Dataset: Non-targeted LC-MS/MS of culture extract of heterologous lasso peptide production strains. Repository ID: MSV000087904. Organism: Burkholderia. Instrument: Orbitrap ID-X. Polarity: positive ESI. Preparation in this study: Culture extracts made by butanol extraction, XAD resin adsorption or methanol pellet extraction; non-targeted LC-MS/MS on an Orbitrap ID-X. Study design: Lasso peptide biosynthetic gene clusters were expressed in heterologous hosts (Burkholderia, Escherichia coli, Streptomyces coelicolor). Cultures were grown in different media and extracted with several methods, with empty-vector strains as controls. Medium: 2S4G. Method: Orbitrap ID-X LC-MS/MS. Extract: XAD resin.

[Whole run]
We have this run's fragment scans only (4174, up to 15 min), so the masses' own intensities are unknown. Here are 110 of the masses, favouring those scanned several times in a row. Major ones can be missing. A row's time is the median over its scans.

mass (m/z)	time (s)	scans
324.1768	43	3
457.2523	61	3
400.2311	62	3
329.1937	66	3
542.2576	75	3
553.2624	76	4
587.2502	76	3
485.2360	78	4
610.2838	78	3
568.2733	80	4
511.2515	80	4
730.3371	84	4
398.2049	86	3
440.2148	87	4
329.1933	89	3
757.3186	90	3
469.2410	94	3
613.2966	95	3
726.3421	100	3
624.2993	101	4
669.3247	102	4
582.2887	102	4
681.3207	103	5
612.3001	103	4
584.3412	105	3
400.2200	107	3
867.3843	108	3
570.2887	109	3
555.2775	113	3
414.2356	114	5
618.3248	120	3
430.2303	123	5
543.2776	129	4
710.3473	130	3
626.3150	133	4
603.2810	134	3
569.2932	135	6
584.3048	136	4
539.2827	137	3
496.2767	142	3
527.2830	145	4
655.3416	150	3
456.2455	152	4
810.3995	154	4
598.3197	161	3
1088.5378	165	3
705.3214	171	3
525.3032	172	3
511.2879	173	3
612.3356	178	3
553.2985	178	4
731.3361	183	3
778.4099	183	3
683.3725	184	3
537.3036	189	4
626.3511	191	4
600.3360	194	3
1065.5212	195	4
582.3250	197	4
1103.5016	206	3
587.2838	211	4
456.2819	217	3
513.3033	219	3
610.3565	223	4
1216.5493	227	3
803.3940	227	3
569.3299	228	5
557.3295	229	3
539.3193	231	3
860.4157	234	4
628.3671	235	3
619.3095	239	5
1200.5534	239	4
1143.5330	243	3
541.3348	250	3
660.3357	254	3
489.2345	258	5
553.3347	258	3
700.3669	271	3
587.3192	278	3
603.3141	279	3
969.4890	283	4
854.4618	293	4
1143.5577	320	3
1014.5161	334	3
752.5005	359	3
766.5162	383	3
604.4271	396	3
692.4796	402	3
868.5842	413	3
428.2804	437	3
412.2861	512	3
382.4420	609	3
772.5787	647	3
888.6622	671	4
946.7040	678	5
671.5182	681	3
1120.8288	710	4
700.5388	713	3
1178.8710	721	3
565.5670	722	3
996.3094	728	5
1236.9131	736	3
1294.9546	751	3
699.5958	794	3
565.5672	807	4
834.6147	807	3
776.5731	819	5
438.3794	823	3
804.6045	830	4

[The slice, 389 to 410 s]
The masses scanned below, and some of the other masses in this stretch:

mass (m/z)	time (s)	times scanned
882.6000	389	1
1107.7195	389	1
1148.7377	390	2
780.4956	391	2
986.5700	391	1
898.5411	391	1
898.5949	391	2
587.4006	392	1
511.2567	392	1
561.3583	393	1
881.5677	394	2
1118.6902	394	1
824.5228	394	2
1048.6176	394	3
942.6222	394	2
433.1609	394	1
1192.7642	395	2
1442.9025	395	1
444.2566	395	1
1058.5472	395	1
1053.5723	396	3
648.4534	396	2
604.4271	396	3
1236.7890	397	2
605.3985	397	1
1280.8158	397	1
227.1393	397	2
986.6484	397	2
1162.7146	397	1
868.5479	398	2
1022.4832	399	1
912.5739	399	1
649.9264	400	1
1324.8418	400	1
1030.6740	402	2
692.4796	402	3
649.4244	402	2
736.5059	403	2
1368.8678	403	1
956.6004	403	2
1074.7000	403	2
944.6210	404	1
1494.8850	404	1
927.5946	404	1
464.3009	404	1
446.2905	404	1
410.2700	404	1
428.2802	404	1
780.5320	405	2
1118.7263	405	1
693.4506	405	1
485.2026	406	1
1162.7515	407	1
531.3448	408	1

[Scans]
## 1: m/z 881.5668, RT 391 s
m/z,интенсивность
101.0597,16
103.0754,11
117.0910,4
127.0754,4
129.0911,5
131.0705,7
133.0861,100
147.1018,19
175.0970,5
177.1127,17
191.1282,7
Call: Fragments with one fitting formula: 147.1018 C7H15O3+, 133.0861 C6H13O3+, 131.0705 C6H11O3+, 129.0911 C7H13O2+, 103.0754 C5H11O2+, 101.0597 C5H9O2+.

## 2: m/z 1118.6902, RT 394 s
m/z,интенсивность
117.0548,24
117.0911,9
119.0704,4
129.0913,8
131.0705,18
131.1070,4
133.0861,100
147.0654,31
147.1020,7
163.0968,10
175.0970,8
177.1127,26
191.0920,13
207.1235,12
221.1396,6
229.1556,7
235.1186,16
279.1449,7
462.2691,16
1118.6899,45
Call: Fragments with one fitting formula: 163.0968 C7H15O4+, 147.1020 C7H15O3+, 147.0654 C6H11O4+, 133.0861 C6H13O3+, 131.0705 C6H11O3+, 129.0913 C7H13O2+, 117.0911 C6H13O2+, 117.0548 C5H9O3+.

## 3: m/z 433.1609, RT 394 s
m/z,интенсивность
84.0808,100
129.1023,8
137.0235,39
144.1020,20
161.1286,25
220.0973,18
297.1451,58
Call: [M+H]+ of C21H24N2O8, probably methyl (2S)-2,6-bis[(2,3-dihydroxybenzoyl)amino]hexanoate, COC(=O)C(CCCCNC(=O)c1cccc(O)c1O)NC(=O)c1cccc(O)c1O. Estimated probability 0.74.
Chance of each structure for C21H24N2O8 [M+H]+: methyl (2S)-2,6-bis[(2,3-dihydroxybenzoyl)amino]hexanoate, COC(=O)C(CCCCNC(=O)c1cccc(O)c1O)NC(=O)c1cccc(O)c1O, p=74%; methyl 2,6-bis[(3,4-dihydroxybenzoyl)amino]hexanoate, COC(=O)C(CCCCNC(=O)c1ccc(O)c(O)c1)NC(=O)c1ccc(O)c(O)c1, p=4%; something else, p=22%
Peak formulas, by exact mass: 84.0808 C5H10N+; 129.1023 C6H13N2O+; 137.0235 C7H5O3+; 144.1020 C7H14NO2+; 161.1286 C7H17N2O2+; 220.0973 C12H14NO3+; 297.1451 C14H21N2O5+ (loss of C7H4O3)

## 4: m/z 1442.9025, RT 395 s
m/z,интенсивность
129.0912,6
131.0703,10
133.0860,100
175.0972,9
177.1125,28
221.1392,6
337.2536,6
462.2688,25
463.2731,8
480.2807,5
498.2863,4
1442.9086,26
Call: Fragments with one fitting formula: 133.0860 C6H13O3+, 131.0703 C6H11O3+, 129.0912 C7H13O2+.

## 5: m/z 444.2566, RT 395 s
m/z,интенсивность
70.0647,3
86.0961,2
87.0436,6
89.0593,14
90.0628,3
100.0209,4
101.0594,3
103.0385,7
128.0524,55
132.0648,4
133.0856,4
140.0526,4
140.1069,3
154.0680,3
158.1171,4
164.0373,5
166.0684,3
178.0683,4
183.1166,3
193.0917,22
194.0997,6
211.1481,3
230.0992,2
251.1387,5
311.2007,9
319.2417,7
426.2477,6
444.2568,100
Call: Ranked ion formulas (unconfirmed): C26H38NO3S+ 0.89. If C26H38NO3S+: peaks explained: 426.2477 C26H36NO2S+, 319.2417 C24H31+, 311.2007 C21H27O2+, 230.0992 C14H16NS+, 211.1481 C16H19+, 194.0997 C11H16NS+, 183.1166 C14H15+, 178.0683 C10H12NS+, 166.0684 C9H12NS+, 164.0373 C5H10NO3S+, 158.1171 C8H16NO2+, 154.0680 C8H12NS+, 140.1069 C8H14NO+, 140.0526 C7H10NS+, 132.0648 C5H10NO3+, 128.0524 C6H10NS+, 103.0385 C4H7O3+, 101.0594 C5H9O2+, 100.0209 C4H6NS+, 87.0436 C4H7O2+, 86.0961 C5H12N+, 70.0647 C4H8N+.

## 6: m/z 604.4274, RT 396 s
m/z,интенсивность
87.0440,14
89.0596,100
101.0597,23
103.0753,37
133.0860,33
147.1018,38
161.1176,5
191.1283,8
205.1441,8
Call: Likely formula C28H58O12 ([M+NH4]+, ion C28H62NO12+). Estimated probability 0.94.
Peak formulas, by exact mass: 87.0440 C4H7O2+; 89.0596 C4H9O2+; 101.0597 C5H9O2+; 103.0753 C5H11O2+; 133.0860 C6H13O3+; 147.1018 C7H15O3+; 161.1176 C8H17O3+; 191.1283 C9H19O4+; 205.1441 C10H21O4+

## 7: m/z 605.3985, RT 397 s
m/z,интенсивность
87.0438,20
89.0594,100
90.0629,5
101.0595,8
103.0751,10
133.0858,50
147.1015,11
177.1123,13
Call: Fragments with one fitting formula: 147.1015 C7H15O3+, 133.0858 C6H13O3+, 101.0595 C5H9O2+, 89.0594 C4H9O2+, 87.0438 C4H7O2+.

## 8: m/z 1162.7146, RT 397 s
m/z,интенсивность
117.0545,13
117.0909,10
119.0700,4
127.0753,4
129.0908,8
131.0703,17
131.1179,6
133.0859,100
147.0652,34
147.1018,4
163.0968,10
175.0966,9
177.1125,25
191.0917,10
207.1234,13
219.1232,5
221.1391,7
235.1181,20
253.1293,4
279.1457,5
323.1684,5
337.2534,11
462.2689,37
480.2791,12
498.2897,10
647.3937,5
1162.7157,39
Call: Fragments with one fitting formula: 163.0968 C7H15O4+, 133.0859 C6H13O3+, 131.1179 C6H15N2O+, 131.0703 C6H11O3+, 129.0908 C7H13O2+, 117.0909 C6H13O2+, 117.0545 C5H9O3+.

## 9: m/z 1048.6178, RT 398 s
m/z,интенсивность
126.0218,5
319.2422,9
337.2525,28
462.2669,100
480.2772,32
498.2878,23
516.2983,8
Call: The ion is C52H94N3O14S2+. Another ion of the same compound would help confirm this. Estimated probability 0.95.
Peak formulas, by exact mass: 126.0218 C2H8NO3S+

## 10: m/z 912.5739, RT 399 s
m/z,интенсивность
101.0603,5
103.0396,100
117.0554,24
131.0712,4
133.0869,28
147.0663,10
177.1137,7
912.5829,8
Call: Fragments with one fitting formula: 103.0396 C4H7O3+, 101.0603 C5H9O2+.

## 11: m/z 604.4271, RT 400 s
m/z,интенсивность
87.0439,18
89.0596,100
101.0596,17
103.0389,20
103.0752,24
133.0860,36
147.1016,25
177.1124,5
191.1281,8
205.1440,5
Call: Likely formula C28H58O12 ([M+NH4]+, ion C28H62NO12+). Estimated probability 0.94.
Peak formulas, by exact mass: 87.0439 C4H7O2+; 89.0596 C4H9O2+; 101.0596 C5H9O2+; 103.0389 C4H7O3+; 103.0752 C5H11O2+; 133.0860 C6H13O3+; 147.1016 C7H15O3+; 177.1124 C8H17O4+; 191.1281 C9H19O4+; 205.1440 C10H21O4+

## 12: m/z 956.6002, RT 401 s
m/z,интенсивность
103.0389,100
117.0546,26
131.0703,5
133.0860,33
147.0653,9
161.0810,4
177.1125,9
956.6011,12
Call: Fragments with one fitting formula: 147.0653 C6H11O4+, 133.0860 C6H13O3+, 117.0546 C5H9O3+, 103.0389 C4H7O3+.

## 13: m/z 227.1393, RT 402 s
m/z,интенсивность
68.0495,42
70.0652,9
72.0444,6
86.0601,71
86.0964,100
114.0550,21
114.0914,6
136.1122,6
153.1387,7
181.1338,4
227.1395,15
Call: Putatively cyclo(L-Leu-L-4-Hyp) (C11H18N2O3, [M+H]+): C(C(C)C)C1NC(=O)C2CC(O)CN2C1=O A positional isomer or stereoisomer could give the same spectrum.
Peak formulas, by exact mass: 68.0495 C4H6N+ (loss of C7H13NO3); 70.0652 C4H8N+ (loss of C7H11NO3); 72.0444 C3H6NO+ (loss of C8H13NO2); 86.0601 C4H8NO+ (loss of C7H11NO2); 86.0964 C5H12N+ (loss of C6H7NO3); 114.0550 C5H8NO2+ (loss of C6H11NO); 114.0914 C6H12NO+ (loss of C5H7NO2); 136.1122 C9H14N+ (loss of C2H5NO3); 153.1387 C9H17N2+ (loss of C2H2O3); 181.1338 C10H17N2O+ (loss of CH2O2); 227.1395 C11H19N2O3+ precursor

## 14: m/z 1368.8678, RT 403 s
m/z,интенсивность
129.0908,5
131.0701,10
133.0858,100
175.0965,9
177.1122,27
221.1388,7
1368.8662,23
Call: Fragments with one fitting formula: 133.0858 C6H13O3+, 131.0701 C6H11O3+.

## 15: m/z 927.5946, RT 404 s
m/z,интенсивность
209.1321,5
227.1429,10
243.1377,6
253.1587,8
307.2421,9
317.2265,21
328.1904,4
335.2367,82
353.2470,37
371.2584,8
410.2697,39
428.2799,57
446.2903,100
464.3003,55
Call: The ion is C52H83N2O12+. Estimated probability 0.97.
Peak formulas, by exact mass: 209.1321 C16H17+; 227.1429 C16H19O+; 243.1377 C16H19O2+; 253.1587 C18H21O+; 307.2421 C23H31+; 317.2265 C24H29+; 328.1904 C20H26NO3+; 335.2367 C24H31O+; 353.2470 C24H33O2+; 371.2584 C24H35O3+; 410.2697 C26H36NO3+; 428.2799 C26H38NO4+; 446.2903 C26H40NO5+; 464.3003 C26H42NO6+

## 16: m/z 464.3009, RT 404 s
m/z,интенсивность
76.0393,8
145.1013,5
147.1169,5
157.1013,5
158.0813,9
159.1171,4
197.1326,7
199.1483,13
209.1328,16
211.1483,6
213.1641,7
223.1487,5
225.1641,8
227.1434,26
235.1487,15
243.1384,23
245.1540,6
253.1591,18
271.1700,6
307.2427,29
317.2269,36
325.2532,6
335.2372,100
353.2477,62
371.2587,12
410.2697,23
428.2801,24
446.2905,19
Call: The ion is C26H42NO6+. Estimated probability 1.00.
Peak formulas, by exact mass: 76.0393 C2H6NO2+; 145.1013 C11H13+; 147.1169 C11H15+; 157.1013 C12H13+; 158.0813 C7H12NO3+; 159.1171 C12H15+; 197.1326 C15H17+; 199.1483 C15H19+; 209.1328 C16H17+; 211.1483 C16H19+; 213.1641 C16H21+; 223.1487 C17H19+; 225.1641 C17H21+; 227.1434 C16H19O+; 235.1487 C18H19+; 243.1384 C16H19O2+; 245.1540 C16H21O2+; 253.1591 C18H21O+; 271.1700 C18H23O2+ (loss of C8H19NO4); 307.2427 C23H31+; 317.2269 C24H29+; 325.2532 C23H33O+ (loss of C3H9NO5); 335.2372 C24H31O+; 353.2477 C24H33O2+; 371.2587 C24H35O3+ (loss of C2H7NO3); 410.2697 C26H36NO3+ (loss of 3 H2O); 428.2801 C26H38NO4+ (loss of 2 H2O); 446.2905 C26H40NO5+ (loss of H2O)

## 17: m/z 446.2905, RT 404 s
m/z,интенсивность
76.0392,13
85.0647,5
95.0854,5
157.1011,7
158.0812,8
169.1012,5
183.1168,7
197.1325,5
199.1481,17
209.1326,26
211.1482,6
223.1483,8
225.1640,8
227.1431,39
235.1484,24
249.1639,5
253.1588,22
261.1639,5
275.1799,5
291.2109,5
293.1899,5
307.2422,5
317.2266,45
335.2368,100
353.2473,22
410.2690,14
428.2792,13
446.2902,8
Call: The ion is C26H40NO5+. Estimated probability 0.99.
Peak formulas, by exact mass: 76.0392 C2H6NO2+; 85.0647 C5H9O+; 95.0854 C7H11+; 157.1011 C12H13+; 158.0812 C7H12NO3+; 169.1012 C13H13+; 183.1168 C14H15+; 197.1325 C15H17+; 199.1481 C15H19+; 209.1326 C16H17+; 211.1482 C16H19+; 223.1483 C17H19+; 225.1640 C17H21+; 227.1431 C16H19O+; 235.1484 C18H19+; 253.1588 C18H21O+ (loss of C8H19NO4); 307.2422 C23H31+ (loss of C3H9NO5); 317.2266 C24H29+; 335.2368 C24H31O+; 353.2473 C24H33O2+ (loss of C2H7NO3); 410.2690 C26H36NO3+ (loss of 2 H2O); 428.2792 C26H38NO4+ (loss of H2O); 446.2902 C26H40NO5+ precursor

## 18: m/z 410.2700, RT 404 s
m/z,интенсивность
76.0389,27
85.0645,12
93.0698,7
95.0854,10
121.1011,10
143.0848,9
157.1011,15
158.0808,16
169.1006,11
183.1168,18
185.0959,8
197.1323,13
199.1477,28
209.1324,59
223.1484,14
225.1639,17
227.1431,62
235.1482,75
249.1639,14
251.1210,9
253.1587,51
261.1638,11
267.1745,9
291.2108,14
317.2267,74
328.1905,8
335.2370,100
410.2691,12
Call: Best ion formula, uncertain: C26H36NO3+. Estimated probability 0.77.
Peak formulas, by exact mass: 76.0389 C2H6NO2+; 85.0645 C5H9O+; 93.0698 C7H9+; 95.0854 C7H11+; 121.1011 C9H13+; 143.0848 C11H11+; 157.1011 C12H13+; 158.0808 C7H12NO3+; 169.1006 C13H13+; 183.1168 C14H15+; 185.0959 C13H13O+; 197.1323 C15H17+; 199.1477 C15H19+; 209.1324 C16H17+; 223.1484 C17H19+ (loss of C9H17NO3); 225.1639 C17H21+ (loss of C9H15NO3); 227.1431 C16H19O+ (loss of C10H17NO2); 235.1482 C18H19+ (loss of C8H17NO3); 249.1639 C19H21+ (loss of C7H15NO3); 253.1587 C18H21O+ (loss of C8H15NO2); 261.1638 C20H21+ (loss of C6H15NO3); 267.1745 C19H23O+ (loss of C7H13NO2); 291.2108 C22H27+ (loss of C4H9NO3); 317.2267 C24H29+ (loss of C2H7NO3); 328.1905 C20H26NO3+ (loss of C6H10); 335.2370 C24H31O+ (loss of C2H5NO2); 410.2691 C26H36NO3+ precursor

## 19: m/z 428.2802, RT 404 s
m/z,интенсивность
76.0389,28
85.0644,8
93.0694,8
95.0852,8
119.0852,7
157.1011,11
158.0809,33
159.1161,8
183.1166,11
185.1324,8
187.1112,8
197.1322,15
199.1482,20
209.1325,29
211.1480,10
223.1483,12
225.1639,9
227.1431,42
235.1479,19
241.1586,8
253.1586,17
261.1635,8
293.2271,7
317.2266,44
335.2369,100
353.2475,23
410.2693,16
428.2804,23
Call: The ion is C26H38NO4+. Estimated probability 1.00.
Peak formulas, by exact mass: 76.0389 C2H6NO2+; 85.0644 C5H9O+; 93.0694 C7H9+; 95.0852 C7H11+; 119.0852 C9H11+; 157.1011 C12H13+; 158.0809 C7H12NO3+; 159.1161 C12H15+; 183.1166 C14H15+; 185.1324 C14H17+; 187.1112 C13H15O+; 197.1322 C15H17+; 199.1482 C15H19+; 209.1325 C16H17+; 211.1480 C16H19+; 223.1483 C17H19+; 225.1639 C17H21+; 227.1431 C16H19O+; 235.1479 C18H19+ (loss of C8H19NO4); 241.1586 C17H21O+ (loss of C9H17NO3); 253.1586 C18H21O+ (loss of C8H17NO3); 293.2271 C22H29+ (loss of C4H9NO4); 317.2266 C24H29+; 335.2369 C24H31O+ (loss of C2H7NO3); 353.2475 C24H33O2+ (loss of C2H5NO2); 410.2693 C26H36NO3+ (loss of H2O); 428.2804 C26H38NO4+ precursor

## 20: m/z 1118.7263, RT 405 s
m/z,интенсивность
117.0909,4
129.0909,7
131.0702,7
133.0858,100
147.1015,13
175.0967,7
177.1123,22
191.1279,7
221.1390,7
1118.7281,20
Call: Fragments with one fitting formula: 147.1015 C7H15O3+, 133.0858 C6H13O3+, 131.0702 C6H11O3+, 129.0909 C7H13O2+.

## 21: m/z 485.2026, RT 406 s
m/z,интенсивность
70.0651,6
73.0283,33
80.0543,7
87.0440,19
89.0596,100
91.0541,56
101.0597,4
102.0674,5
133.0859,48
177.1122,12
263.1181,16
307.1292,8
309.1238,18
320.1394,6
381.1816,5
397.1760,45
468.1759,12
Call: Best ion formula, uncertain: C24H29N4O7+. Another ion of the same compound would help confirm this. Estimated probability 0.60.
Peak formulas, by exact mass: 70.0651 C4H8N+; 73.0283 C3H5O2+; 87.0440 C4H7O2+; 91.0541 C7H7+; 101.0597 C5H9O2+; 263.1181 C17H15N2O+; 307.1292 C15H19N2O5+ (loss of C9H10N2O2); 309.1238 C18H17N2O3+ (loss of C6H12N2O4); 320.1394 C19H18N3O2+ (loss of C5H11NO5); 381.1816 C22H25N2O4+ (loss of C2H4N2O3); 397.1760 C22H25N2O5+ (loss of C2H4N2O2); 468.1759 C24H26N3O7+ (loss of NH3)

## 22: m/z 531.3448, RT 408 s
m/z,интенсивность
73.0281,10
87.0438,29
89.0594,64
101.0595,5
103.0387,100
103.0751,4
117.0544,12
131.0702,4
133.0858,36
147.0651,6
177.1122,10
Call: Fragments with one fitting formula: 133.0858 C6H13O3+, 117.0544 C5H9O3+, 103.0387 C4H7O3+, 89.0594 C4H9O2+, 87.0438 C4H7O2+, 73.0281 C3H5O2+. Ranked ion formulas (unconfirmed): C28H52O7P+ 0.50; C30H47N2O6+ 0.15; C27H51N2O6S+ 0.08.

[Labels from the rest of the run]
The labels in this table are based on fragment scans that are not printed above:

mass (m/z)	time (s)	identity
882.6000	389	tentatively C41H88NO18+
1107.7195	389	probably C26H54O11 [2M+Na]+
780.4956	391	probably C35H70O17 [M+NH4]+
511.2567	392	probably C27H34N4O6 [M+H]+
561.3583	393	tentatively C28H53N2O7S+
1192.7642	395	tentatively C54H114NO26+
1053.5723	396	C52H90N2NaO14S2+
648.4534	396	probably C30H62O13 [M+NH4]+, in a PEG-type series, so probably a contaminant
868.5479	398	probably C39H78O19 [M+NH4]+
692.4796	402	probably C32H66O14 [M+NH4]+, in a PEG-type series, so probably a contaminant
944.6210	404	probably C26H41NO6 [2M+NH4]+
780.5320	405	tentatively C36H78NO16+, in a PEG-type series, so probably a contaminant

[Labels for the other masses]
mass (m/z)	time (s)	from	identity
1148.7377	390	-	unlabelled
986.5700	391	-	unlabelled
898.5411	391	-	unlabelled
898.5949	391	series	likely an ethoxylated polymer, one of a series with steps of C2H4O
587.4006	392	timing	probably [M+H]+ of the molecule that gives 604.4271 (C28H58O12), in a PEG-type series, so probably a contaminant
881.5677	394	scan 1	unlabelled
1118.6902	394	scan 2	unlabelled
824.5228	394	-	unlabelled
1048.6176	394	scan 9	probably C52H94N3O14S2+
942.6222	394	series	likely an ethoxylated polymer, one of a series with steps of C2H4O
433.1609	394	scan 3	likely methyl (2S)-2,6-bis[(2,3-dihydroxybenzoyl)amino]hexanoate, C21H24N2O8 [M+H]+
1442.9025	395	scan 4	unlabelled
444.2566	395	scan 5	unlabelled
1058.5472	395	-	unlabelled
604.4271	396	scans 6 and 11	probably C28H58O12 [M+NH4]+, in a PEG-type series, so probably a contaminant
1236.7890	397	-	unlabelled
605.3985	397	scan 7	unlabelled
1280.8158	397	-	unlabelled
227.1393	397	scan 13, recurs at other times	putatively cyclo(L-Leu-L-4-Hyp) or an isomer, C11H18N2O3 [M+H]+ (perhaps background, or a peak's tail)
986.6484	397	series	likely an ethoxylated polymer, one of a series with steps of C2H4O
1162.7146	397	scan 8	unlabelled
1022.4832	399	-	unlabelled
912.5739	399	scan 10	unlabelled
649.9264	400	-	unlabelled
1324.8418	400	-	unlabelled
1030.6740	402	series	likely an ethoxylated polymer, one of a series with steps of C2H4O
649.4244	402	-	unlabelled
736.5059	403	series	likely an ethoxylated polymer, one of a series with steps of C2H4O
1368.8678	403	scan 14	unlabelled
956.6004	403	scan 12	unlabelled
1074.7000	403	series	likely an ethoxylated polymer, one of a series with steps of C2H4O
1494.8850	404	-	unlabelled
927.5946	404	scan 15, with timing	probably [2M+H]+ of the molecule that gives 944.6210 (C26H41NO6)
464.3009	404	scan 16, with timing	probably [M+H]+ of the molecule that gives 944.6210 (C26H41NO6)
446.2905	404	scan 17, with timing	probably [M+H-H2O]+ of the molecule that gives 944.6210 (C26H41NO6)
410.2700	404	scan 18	tentatively C26H36NO3+
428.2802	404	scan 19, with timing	probably [M+H-2H2O]+ of the molecule that gives 944.6210 (C26H41NO6)
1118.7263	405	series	likely an ethoxylated polymer, one of a series with steps of C2H4O
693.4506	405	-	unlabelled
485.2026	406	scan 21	tentatively C24H29N4O7+
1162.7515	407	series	likely an ethoxylated polymer, one of a series with steps of C2H4O
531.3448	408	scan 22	unlabelled

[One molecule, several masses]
- At 396 s, 2 masses probably come from one molecule, C28H58O12, in a PEG-type series, so probably a contaminant: 604.4271 [M+NH4]+ and 587.4006 [M+H]+.
- At 404 s, 5 masses probably come from one molecule, C26H41NO6: 944.6210 [2M+NH4]+, 464.3009 [M+H]+, 446.2905 [M+H-H2O]+, 428.2802 [M+H-2H2O]+ and 927.5946 [2M+H]+.